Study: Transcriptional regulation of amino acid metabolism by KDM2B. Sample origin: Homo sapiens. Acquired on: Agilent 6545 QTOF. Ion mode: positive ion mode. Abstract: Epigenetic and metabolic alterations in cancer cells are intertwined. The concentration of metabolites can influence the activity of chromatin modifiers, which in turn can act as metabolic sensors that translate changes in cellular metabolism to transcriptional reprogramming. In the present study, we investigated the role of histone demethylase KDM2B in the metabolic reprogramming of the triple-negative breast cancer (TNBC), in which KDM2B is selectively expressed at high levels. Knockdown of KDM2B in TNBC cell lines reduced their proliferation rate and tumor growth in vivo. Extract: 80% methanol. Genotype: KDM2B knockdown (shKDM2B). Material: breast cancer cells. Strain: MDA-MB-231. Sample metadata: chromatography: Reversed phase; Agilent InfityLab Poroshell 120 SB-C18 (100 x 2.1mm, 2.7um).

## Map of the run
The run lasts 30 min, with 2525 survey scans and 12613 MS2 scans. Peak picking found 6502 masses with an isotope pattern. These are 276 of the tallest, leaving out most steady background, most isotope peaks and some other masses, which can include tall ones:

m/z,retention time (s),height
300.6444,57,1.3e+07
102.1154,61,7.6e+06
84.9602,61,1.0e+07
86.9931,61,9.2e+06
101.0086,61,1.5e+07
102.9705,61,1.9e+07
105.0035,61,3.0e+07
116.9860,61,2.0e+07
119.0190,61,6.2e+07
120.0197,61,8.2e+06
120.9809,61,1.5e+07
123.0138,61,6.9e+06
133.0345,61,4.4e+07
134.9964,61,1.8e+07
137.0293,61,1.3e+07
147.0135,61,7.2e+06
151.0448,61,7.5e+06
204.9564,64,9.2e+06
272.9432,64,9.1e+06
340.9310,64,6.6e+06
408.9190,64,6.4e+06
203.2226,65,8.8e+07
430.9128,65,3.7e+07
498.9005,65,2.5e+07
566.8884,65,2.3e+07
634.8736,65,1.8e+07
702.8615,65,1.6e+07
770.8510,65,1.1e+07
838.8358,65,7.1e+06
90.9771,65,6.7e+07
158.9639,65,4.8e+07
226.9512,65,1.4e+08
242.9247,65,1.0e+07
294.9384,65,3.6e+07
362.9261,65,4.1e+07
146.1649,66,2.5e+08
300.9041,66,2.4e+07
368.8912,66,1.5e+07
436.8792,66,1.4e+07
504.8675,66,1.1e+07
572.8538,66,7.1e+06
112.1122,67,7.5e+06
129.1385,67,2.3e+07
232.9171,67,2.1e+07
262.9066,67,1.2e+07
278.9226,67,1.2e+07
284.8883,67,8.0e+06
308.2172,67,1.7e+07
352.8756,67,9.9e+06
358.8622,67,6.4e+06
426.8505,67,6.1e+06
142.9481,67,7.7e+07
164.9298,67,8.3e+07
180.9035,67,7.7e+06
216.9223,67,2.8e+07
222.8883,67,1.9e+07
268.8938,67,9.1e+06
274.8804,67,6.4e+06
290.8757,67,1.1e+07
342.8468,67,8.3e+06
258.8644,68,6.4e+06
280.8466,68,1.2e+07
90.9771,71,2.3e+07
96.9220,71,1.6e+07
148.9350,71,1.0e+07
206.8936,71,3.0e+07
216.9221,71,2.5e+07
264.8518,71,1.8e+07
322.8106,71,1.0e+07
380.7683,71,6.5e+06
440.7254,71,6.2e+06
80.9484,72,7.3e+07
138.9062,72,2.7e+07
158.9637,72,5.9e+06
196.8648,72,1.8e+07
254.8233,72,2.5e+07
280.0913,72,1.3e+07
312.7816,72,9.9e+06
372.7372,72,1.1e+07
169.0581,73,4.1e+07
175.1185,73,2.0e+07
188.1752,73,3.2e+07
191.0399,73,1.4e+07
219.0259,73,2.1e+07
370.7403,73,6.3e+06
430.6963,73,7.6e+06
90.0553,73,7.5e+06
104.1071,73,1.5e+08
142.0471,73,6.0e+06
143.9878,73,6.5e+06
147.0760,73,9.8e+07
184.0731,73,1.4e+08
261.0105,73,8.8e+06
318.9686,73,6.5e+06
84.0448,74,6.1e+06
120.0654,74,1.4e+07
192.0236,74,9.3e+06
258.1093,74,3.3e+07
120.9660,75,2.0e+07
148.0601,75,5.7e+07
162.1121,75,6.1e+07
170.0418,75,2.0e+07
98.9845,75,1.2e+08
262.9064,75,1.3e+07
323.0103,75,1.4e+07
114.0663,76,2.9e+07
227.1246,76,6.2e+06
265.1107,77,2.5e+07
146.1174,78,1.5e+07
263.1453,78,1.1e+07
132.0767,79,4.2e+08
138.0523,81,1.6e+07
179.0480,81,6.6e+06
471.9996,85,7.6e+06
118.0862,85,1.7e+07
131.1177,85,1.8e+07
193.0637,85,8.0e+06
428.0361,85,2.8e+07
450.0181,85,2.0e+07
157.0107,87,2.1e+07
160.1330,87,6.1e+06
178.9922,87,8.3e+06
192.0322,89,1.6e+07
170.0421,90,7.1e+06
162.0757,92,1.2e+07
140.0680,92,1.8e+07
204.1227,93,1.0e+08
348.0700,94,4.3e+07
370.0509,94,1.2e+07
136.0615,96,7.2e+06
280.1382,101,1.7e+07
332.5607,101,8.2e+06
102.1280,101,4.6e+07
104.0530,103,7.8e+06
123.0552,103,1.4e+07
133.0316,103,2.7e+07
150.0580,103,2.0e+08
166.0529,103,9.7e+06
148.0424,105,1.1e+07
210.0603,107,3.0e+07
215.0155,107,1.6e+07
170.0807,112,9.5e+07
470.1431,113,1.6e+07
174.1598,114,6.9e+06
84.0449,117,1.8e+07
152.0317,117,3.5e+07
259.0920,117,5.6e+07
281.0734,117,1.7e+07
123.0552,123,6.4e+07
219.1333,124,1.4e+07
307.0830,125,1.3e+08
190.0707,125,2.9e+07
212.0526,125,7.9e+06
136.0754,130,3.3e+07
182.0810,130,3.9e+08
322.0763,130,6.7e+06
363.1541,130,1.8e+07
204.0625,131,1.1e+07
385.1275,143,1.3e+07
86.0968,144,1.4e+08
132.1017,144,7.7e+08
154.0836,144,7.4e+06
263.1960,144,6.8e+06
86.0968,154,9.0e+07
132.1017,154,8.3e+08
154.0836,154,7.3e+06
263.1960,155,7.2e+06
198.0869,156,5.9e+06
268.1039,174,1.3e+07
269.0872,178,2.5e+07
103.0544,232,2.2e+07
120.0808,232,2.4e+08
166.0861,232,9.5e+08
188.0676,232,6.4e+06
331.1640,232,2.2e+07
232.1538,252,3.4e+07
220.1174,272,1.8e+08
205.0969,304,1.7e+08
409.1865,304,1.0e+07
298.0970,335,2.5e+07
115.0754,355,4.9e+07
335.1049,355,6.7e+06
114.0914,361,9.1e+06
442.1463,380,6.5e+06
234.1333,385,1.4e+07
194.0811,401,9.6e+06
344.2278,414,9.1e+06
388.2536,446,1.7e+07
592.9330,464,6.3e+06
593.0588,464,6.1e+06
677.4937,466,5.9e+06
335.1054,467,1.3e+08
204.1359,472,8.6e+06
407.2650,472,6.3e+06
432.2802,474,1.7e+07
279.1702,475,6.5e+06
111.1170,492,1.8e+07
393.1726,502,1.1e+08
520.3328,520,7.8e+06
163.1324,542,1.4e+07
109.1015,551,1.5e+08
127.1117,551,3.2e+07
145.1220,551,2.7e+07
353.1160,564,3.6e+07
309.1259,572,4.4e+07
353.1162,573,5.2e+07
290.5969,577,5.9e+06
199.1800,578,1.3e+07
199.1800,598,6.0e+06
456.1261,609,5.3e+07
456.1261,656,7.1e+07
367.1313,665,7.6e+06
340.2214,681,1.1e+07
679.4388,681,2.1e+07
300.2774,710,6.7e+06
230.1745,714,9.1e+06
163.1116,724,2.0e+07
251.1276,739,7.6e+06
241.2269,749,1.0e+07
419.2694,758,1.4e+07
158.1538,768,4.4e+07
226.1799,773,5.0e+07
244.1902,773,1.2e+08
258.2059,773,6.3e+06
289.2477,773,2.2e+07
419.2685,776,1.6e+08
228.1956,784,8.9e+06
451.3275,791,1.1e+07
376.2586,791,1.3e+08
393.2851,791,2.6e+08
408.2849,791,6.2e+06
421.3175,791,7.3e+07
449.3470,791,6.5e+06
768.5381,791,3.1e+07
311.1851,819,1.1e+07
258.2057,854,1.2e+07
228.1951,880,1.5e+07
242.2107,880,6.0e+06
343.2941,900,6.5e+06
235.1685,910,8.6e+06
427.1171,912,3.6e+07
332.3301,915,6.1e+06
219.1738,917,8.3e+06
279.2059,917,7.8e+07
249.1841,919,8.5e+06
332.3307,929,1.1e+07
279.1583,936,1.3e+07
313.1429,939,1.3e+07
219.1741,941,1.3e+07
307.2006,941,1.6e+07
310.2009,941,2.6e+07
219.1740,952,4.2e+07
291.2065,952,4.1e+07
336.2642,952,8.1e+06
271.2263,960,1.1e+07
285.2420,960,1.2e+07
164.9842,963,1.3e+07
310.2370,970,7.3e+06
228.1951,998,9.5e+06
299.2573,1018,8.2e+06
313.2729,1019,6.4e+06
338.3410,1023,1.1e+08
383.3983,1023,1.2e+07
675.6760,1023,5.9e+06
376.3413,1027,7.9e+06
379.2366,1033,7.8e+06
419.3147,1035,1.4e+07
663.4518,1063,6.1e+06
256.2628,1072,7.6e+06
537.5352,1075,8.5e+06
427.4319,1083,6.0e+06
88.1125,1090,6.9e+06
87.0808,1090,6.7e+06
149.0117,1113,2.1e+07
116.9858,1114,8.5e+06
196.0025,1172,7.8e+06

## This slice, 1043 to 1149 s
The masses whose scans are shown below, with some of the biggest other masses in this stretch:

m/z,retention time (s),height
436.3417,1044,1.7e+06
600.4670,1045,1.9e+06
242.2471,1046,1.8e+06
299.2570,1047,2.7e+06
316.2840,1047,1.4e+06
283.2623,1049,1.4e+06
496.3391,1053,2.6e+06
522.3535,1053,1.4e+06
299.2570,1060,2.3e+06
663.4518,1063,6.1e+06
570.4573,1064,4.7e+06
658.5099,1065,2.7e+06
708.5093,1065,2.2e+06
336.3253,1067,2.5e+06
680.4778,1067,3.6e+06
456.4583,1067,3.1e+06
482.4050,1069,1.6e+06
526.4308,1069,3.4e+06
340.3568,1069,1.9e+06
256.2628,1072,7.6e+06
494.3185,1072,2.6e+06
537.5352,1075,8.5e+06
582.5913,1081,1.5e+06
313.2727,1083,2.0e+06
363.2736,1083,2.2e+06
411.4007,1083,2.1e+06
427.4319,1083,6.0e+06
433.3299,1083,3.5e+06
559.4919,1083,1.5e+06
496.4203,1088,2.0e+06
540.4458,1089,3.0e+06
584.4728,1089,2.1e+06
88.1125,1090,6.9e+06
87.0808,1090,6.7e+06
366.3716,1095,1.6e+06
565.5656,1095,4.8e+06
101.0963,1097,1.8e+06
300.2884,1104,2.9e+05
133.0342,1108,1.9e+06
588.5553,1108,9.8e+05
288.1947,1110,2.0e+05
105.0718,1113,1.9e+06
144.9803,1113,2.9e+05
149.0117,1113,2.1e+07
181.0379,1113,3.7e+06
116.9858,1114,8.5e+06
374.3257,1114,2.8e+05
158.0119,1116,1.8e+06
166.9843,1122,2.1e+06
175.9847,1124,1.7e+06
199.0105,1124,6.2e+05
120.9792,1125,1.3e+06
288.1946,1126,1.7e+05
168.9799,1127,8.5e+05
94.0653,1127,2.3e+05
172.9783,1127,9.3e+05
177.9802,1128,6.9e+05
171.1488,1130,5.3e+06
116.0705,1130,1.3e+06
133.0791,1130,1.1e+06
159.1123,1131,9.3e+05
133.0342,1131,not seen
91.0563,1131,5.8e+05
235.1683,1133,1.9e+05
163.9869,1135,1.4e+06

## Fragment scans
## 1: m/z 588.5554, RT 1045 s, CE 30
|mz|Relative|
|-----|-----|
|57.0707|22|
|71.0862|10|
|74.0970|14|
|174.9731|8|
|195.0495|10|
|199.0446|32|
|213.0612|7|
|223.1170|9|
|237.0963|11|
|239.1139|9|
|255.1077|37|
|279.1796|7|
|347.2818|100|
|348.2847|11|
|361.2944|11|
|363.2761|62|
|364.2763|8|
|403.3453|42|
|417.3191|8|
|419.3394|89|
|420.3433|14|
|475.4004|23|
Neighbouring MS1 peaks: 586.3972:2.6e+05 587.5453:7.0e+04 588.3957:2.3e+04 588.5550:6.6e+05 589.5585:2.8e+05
Low-mass fragments fit 74.0970 C4H12N+, 71.0862 C5H11+. No formula scored well. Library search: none.

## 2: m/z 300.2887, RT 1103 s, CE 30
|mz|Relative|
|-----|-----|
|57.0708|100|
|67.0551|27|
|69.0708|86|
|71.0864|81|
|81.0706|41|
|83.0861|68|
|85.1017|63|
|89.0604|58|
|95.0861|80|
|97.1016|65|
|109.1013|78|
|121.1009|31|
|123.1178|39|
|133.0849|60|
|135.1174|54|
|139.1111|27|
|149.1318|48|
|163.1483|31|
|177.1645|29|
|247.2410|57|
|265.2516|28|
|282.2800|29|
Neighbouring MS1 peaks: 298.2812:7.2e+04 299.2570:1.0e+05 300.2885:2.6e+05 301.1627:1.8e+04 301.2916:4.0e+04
The ion is C18H38NO2+. Likely class: Fatty Acyls.
Peak formulas, by exact mass: 57.0708 = C4H9+; 67.0551 = C5H7+; 69.0708 = C5H9+; 71.0864 = C5H11+; 81.0706 = C6H9+; 83.0861 = C6H11+; 85.1017 = C6H13+; 95.0861 = C7H11+; 97.1016 = C7H13+; 109.1013 = C8H13+; 121.1009 = C9H13+; 123.1178 = C9H15+; 135.1174 = C10H15+; 163.1483 = C12H19+; 282.2800 = C18H36NO+ (H2O lost)
Structure candidates for C18H37NO2 [M+H]+, most likely first: 6-hydroxyoctadecanamide, CCCCCCCCCCCCC(O)CCCCC(N)=O: 0.05; 7-hydroxyoctadecanamide, CCCCCCCCCCCC(O)CCCCCC(N)=O: 0.04; 3-hydroxyoctadecanamide, CCCCCCCCCCCCCCCC(O)CC(N)=O (in silico): 0.04; 4-hydroxyoctadecanamide, CCCCCCCCCCCCCCC(O)CCC(N)=O: 0.03; other: 0.84

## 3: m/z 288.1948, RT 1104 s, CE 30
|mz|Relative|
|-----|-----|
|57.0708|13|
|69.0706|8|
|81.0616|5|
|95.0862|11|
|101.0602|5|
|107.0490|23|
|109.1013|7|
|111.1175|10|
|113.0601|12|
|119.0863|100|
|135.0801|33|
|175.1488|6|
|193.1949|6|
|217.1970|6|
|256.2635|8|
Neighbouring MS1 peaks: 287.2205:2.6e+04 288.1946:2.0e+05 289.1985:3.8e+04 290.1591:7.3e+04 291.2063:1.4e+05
Ion C18H26NO2+, likely [M+NH4]+ of C18H22O2; structure open.
Peak formulas, by exact mass: 57.0708 = C4H9+; 69.0706 = C5H9+; 95.0862 = C7H11+; 101.0602 = C5H9O2+; 107.0490 = C7H7O+; 109.1013 = C8H13+; 111.1175 = C8H15+; 113.0601 = C6H9O2+; 119.0863 = C9H11+; 135.0801 = C9H11O+; 175.1488 = C13H19+
Structure candidates for C18H22O2 [M+NH4]+, most likely first: Dicumyl peroxide, CC(C)(OOC(C)(C)c1ccccc1)c1ccccc1: 0.12; other: 0.88

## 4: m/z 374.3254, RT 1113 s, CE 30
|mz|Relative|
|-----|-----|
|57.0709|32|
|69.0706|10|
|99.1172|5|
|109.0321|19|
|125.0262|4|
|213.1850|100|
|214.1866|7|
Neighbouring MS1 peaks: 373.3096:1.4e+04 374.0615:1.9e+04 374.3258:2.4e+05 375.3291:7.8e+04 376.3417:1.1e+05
Ion C21H44NO4+, likely [M+NH4]+ of C21H40O4; structure open. Likely class: Fatty Acyls.
Peak formulas, by exact mass: 57.0709 = C4H9+; 69.0706 = C5H9+; 99.1172 = C7H15+; 213.1850 = C13H25O2+
Structure candidates for C21H40O4 [M+NH4]+, most likely first: CCCCC(CC)C(=O)OCC(C)(C)COC(=O)C(CC)CCCC: 0.24; 1-(2-ethylhexanoyloxy)pentyl 2-ethylhexanoate, CCCCC(OC(=O)C(CC)CCCC)OC(=O)C(CC)CCCC: 0.05; CCCC(CCC)C(=O)OCC(C)(C)COC(=O)C(CCC)CCC (in silico): 0.03; other: 0.68

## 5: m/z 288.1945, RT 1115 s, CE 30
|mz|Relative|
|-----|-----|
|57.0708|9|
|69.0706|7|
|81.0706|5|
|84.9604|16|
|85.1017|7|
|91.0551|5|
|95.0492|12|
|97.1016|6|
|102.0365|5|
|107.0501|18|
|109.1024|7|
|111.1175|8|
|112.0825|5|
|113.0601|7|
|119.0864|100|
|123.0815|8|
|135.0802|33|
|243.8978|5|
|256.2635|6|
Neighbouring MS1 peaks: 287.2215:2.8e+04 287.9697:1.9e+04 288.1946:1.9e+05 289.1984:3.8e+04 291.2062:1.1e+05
Ion C18H26NO2+, likely [M+NH4]+ of C18H22O2; structure open.
Peak formulas, by exact mass: 57.0708 = C4H9+; 69.0706 = C5H9+; 81.0706 = C6H9+; 85.1017 = C6H13+; 91.0551 = C7H7+; 95.0492 = C6H7O+; 97.1016 = C7H13+; 107.0501 = C7H7O+; 109.1024 = C8H13+; 111.1175 = C8H15+; 113.0601 = C6H9O2+; 119.0864 = C9H11+; 123.0815 = C8H11O+; 135.0802 = C9H11O+
Structure candidates for C18H22O2 [M+NH4]+, most likely first: Dicumyl peroxide, CC(C)(OOC(C)(C)c1ccccc1)c1ccccc1: 0.12; other: 0.88

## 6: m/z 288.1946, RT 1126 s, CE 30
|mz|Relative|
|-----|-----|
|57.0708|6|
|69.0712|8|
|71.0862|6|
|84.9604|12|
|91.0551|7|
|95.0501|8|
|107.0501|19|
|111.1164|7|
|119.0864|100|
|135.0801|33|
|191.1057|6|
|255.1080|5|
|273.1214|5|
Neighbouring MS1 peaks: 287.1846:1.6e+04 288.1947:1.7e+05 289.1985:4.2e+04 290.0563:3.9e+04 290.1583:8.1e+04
Ion C18H26NO2+, likely [M+NH4]+ of C18H22O2; structure open. Likely class: Benzene and substituted derivatives.
Peak formulas, by exact mass: 57.0708 = C4H9+; 71.0862 = C5H11+; 91.0551 = C7H7+; 95.0501 = C6H7O+; 107.0501 = C7H7O+; 111.1164 = C8H15+; 119.0864 = C9H11+; 135.0801 = C9H11O+
Structure candidates for C18H22O2 [M+NH4]+, most likely first: Dicumyl peroxide, CC(C)(OOC(C)(C)c1ccccc1)c1ccccc1: 0.10; other: 0.90

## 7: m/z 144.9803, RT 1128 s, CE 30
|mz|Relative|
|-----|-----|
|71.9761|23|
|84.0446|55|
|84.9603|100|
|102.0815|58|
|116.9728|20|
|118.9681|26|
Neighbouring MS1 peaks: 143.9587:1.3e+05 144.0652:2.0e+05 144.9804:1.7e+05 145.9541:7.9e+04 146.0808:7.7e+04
Likely inorganic or metal-containing ion.

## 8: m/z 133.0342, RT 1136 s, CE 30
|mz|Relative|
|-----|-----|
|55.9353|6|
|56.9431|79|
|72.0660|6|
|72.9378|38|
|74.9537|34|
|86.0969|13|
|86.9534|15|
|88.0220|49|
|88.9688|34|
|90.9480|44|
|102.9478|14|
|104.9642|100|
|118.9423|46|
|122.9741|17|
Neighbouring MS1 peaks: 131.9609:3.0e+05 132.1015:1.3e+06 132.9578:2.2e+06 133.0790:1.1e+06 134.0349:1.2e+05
Likely inorganic or metal-containing ion.

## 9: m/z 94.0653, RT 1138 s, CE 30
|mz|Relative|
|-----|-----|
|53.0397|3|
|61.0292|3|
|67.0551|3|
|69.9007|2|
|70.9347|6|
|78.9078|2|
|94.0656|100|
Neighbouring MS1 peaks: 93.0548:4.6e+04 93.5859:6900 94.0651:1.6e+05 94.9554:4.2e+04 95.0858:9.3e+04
Best ion formula, uncertain: C6H8N+. A better scan would help confirm this.

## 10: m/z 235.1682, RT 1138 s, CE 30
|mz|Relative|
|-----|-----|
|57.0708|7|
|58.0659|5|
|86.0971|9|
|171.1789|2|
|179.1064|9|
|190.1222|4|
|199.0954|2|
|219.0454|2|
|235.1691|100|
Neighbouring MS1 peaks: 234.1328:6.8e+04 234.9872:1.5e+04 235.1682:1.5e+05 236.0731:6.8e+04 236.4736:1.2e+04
Losses from the precursor: C4H8 to 179.1064. Low-mass fragments fit 86.0971 C5H12N+. Commonly read as 86.0971 (leucine or isoleucine immonium), though other structures fit. No formula scored well. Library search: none.

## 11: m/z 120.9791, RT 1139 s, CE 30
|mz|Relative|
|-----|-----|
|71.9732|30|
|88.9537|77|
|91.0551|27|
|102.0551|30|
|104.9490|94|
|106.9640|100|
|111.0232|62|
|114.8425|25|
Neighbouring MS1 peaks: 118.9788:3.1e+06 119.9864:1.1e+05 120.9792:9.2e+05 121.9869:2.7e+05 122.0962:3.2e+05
Likely inorganic or metal-containing ion.

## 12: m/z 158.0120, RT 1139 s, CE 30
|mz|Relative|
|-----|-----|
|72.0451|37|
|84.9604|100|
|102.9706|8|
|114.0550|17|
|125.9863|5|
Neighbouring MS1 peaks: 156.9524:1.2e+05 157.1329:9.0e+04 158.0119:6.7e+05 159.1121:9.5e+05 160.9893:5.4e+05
No formula scored well. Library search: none.

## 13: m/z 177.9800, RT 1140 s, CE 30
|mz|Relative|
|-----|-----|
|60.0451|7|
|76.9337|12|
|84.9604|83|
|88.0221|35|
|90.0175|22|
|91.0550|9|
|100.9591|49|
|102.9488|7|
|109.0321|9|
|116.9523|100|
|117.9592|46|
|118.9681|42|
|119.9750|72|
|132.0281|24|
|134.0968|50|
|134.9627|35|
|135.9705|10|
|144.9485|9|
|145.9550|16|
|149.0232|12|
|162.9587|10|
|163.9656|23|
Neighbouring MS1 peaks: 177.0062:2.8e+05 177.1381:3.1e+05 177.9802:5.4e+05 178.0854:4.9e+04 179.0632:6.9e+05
Likely inorganic or metal-containing ion.

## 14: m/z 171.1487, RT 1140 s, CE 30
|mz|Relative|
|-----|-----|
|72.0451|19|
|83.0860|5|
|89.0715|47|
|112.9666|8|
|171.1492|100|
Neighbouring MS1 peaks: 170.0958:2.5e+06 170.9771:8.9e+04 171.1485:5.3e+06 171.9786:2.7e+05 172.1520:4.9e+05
Tentatively 3-Cyclohexyl-1,1-dimethylurea, CN(C)C(=O)NC1CCCCC1 (C9H18N2O, [M+H]+).
Peak formulas, by exact mass: 72.0451 = C3H6NO+ (C6H13N lost); 83.0860 = C6H11+ (C3H8N2O lost); 89.0715 = C3H9N2O+ (C6H10 lost); 171.1492 = precursor
Structure candidates for C9H18N2O [M+H]+, most likely first: 3-Cyclohexyl-1,1-dimethylurea, CN(C)C(=O)NC1CCCCC1: 0.65; other: 0.35

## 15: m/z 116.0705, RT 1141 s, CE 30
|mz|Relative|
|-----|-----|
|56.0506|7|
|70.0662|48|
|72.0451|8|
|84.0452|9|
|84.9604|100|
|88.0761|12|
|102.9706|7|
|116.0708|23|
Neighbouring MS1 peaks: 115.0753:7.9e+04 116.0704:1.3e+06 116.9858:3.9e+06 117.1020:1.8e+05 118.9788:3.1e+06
Ion C5H10NO2+, likely [M+H]+ of C5H9NO2; structure open. Much of the strong signal is not assigned to this ion.

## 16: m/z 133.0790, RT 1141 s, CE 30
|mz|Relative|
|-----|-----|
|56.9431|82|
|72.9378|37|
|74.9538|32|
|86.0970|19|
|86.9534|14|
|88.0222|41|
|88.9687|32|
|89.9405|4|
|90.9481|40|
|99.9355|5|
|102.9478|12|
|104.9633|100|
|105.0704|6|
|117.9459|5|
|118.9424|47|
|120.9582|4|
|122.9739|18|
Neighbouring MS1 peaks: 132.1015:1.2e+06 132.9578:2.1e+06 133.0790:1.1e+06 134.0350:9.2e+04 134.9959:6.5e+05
Likely inorganic or metal-containing ion. The spectrum may be mixed.

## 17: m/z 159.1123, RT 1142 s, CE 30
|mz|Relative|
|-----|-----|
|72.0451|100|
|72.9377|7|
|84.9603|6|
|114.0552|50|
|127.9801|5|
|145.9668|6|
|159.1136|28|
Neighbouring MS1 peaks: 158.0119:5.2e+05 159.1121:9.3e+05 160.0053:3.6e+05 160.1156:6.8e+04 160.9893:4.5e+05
Tentatively N,N-dimethylmorpholine-4-carboxamide, CN(C)C(=O)N1CCOCC1 (C7H14N2O2, [M+H]+).
Peak formulas, by exact mass: 72.0451 = C3H6NO+ (C4H9NO lost); 114.0552 = C5H8NO2+ (C2H7N lost); 159.1136 = precursor
Structure candidates for C7H14N2O2 [M+H]+, most likely first: N,N-dimethylmorpholine-4-carboxamide, CN(C)C(=O)N1CCOCC1: 0.54; other: 0.46

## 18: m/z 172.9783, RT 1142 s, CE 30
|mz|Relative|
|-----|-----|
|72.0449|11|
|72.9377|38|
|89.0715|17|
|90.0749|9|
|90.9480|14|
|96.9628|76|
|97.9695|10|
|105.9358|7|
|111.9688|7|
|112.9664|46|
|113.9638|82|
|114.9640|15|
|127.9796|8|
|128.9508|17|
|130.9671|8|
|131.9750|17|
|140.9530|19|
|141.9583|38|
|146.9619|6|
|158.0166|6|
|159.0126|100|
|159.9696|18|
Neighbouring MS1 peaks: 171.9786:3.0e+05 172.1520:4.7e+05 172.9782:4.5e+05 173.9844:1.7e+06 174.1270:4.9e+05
Likely inorganic or metal-containing ion.

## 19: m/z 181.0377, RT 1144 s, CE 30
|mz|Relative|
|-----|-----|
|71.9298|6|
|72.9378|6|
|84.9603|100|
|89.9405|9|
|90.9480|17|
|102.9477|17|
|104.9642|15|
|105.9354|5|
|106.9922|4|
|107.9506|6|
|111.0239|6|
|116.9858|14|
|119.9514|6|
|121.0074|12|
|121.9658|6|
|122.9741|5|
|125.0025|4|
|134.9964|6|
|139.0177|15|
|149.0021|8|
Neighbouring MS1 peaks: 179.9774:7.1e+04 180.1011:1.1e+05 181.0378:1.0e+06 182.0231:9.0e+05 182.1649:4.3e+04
Likely inorganic or metal-containing ion.

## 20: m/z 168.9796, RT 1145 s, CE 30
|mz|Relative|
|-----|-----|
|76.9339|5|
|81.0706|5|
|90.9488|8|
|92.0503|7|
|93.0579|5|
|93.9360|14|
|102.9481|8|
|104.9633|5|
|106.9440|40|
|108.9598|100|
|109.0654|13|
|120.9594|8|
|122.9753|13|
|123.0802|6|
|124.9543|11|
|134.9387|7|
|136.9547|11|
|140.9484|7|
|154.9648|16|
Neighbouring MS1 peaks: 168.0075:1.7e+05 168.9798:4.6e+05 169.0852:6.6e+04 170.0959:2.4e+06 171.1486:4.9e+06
Likely inorganic or metal-containing ion.

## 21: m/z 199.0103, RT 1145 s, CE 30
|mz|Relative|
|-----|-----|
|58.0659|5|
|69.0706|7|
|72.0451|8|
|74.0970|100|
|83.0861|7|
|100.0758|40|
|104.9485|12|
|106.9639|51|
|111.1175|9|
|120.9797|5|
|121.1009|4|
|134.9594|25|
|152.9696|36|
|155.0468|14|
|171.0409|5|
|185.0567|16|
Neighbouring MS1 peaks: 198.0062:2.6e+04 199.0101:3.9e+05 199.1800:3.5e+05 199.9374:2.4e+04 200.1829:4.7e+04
Reads as nickel adduct ion (NiC4H13O5+).

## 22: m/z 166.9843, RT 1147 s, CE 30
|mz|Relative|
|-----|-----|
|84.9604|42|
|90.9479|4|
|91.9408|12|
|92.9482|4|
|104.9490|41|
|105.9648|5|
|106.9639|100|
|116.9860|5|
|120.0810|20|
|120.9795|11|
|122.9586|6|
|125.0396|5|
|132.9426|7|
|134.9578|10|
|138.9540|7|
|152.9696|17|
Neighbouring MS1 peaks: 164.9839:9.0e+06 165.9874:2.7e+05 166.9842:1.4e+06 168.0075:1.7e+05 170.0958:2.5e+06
Likely inorganic or metal-containing ion.

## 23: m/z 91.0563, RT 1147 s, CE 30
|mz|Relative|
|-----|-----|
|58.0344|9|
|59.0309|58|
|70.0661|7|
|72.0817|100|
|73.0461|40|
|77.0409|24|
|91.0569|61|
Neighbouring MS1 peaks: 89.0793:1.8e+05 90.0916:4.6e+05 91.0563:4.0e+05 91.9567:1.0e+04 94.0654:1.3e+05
Losses from the precursor: H2O to 73.0461, CH4O to 59.0309. No formula scored well. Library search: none.

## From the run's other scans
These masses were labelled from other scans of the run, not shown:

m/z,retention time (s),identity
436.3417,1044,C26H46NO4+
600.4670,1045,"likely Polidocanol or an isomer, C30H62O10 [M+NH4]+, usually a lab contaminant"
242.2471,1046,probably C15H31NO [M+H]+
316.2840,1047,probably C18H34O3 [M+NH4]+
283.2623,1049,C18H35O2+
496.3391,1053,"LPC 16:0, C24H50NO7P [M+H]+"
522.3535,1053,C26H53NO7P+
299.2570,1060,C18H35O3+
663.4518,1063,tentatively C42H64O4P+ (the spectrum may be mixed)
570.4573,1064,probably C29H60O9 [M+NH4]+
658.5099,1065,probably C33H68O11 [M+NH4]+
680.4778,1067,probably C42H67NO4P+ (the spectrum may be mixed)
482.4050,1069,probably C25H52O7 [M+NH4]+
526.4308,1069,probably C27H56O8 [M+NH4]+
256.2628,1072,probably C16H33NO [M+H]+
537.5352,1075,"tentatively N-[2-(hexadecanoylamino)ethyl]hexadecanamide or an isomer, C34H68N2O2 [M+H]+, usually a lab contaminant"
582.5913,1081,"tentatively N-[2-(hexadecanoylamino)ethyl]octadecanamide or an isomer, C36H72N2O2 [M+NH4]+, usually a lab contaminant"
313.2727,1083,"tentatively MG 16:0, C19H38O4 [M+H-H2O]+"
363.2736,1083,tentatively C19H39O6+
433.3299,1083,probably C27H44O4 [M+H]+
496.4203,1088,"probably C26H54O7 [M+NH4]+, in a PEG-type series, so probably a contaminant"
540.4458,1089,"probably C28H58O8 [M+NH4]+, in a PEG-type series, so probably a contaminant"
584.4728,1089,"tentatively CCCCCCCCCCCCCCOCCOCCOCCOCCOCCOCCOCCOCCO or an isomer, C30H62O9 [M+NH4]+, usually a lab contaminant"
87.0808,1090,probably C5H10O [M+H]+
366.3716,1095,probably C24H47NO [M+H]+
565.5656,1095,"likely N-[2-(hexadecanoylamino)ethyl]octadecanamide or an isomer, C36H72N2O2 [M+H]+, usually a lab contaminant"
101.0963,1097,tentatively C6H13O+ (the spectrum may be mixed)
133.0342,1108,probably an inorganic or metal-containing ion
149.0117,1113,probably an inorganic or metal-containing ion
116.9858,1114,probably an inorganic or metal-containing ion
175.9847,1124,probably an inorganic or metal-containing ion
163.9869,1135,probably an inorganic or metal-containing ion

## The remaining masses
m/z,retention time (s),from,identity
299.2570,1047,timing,probably [M+H]+ of the molecule that gives 316.2840 (C18H34O3)
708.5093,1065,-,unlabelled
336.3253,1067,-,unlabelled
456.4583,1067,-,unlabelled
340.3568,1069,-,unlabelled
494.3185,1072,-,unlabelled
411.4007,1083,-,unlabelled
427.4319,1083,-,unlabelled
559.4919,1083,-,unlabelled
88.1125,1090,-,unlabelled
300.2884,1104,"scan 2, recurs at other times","C18H38NO2+ (perhaps background, or a peak's tail)"
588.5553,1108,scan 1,unlabelled
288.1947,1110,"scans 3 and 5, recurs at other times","probably C18H22O2 [M+NH4]+ (perhaps background, or a peak's tail)"
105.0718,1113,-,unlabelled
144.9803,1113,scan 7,probably an inorganic or metal-containing ion
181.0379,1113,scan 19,probably an inorganic or metal-containing ion
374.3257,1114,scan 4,probably C21H40O4 [M+NH4]+
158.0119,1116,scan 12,unlabelled
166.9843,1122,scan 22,probably an inorganic or metal-containing ion
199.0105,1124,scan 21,probably a nickel adduct ion
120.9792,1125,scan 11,probably an inorganic or metal-containing ion
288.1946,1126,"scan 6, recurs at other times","probably C18H22O2 [M+NH4]+ (perhaps background, or a peak's tail)"
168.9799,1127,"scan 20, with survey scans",probably an isotope peak of 166.9843
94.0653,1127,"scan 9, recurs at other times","tentatively C6H8N+ (perhaps background, or a peak's tail)"
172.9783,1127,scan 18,probably an inorganic or metal-containing ion
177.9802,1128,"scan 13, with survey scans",probably an isotope peak of 175.9847
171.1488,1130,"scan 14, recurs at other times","tentatively 3-Cyclohexyl-1,1-dimethylurea, C9H18N2O [M+H]+ (perhaps background, or a peak's tail)"
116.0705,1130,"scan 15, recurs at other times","probably C5H9NO2 [M+H]+ (the spectrum may be mixed) (perhaps background, or a peak's tail)"
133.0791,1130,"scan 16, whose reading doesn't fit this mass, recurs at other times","unlabelled (perhaps background, or a peak's tail)"
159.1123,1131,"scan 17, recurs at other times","tentatively N,N-dimethylmorpholine-4-carboxamide, C7H14N2O2 [M+H]+ (perhaps background, or a peak's tail)"
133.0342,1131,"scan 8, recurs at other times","probably an inorganic or metal-containing ion (not in the survey scan, so doubtful) (perhaps background, or a peak's tail)"
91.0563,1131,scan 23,unlabelled
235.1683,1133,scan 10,unlabelled

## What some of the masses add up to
- At 1047 s, 2 masses probably come from one molecule, C18H34O3: 316.2840 [M+NH4]+ and 299.2570 [M+H]+.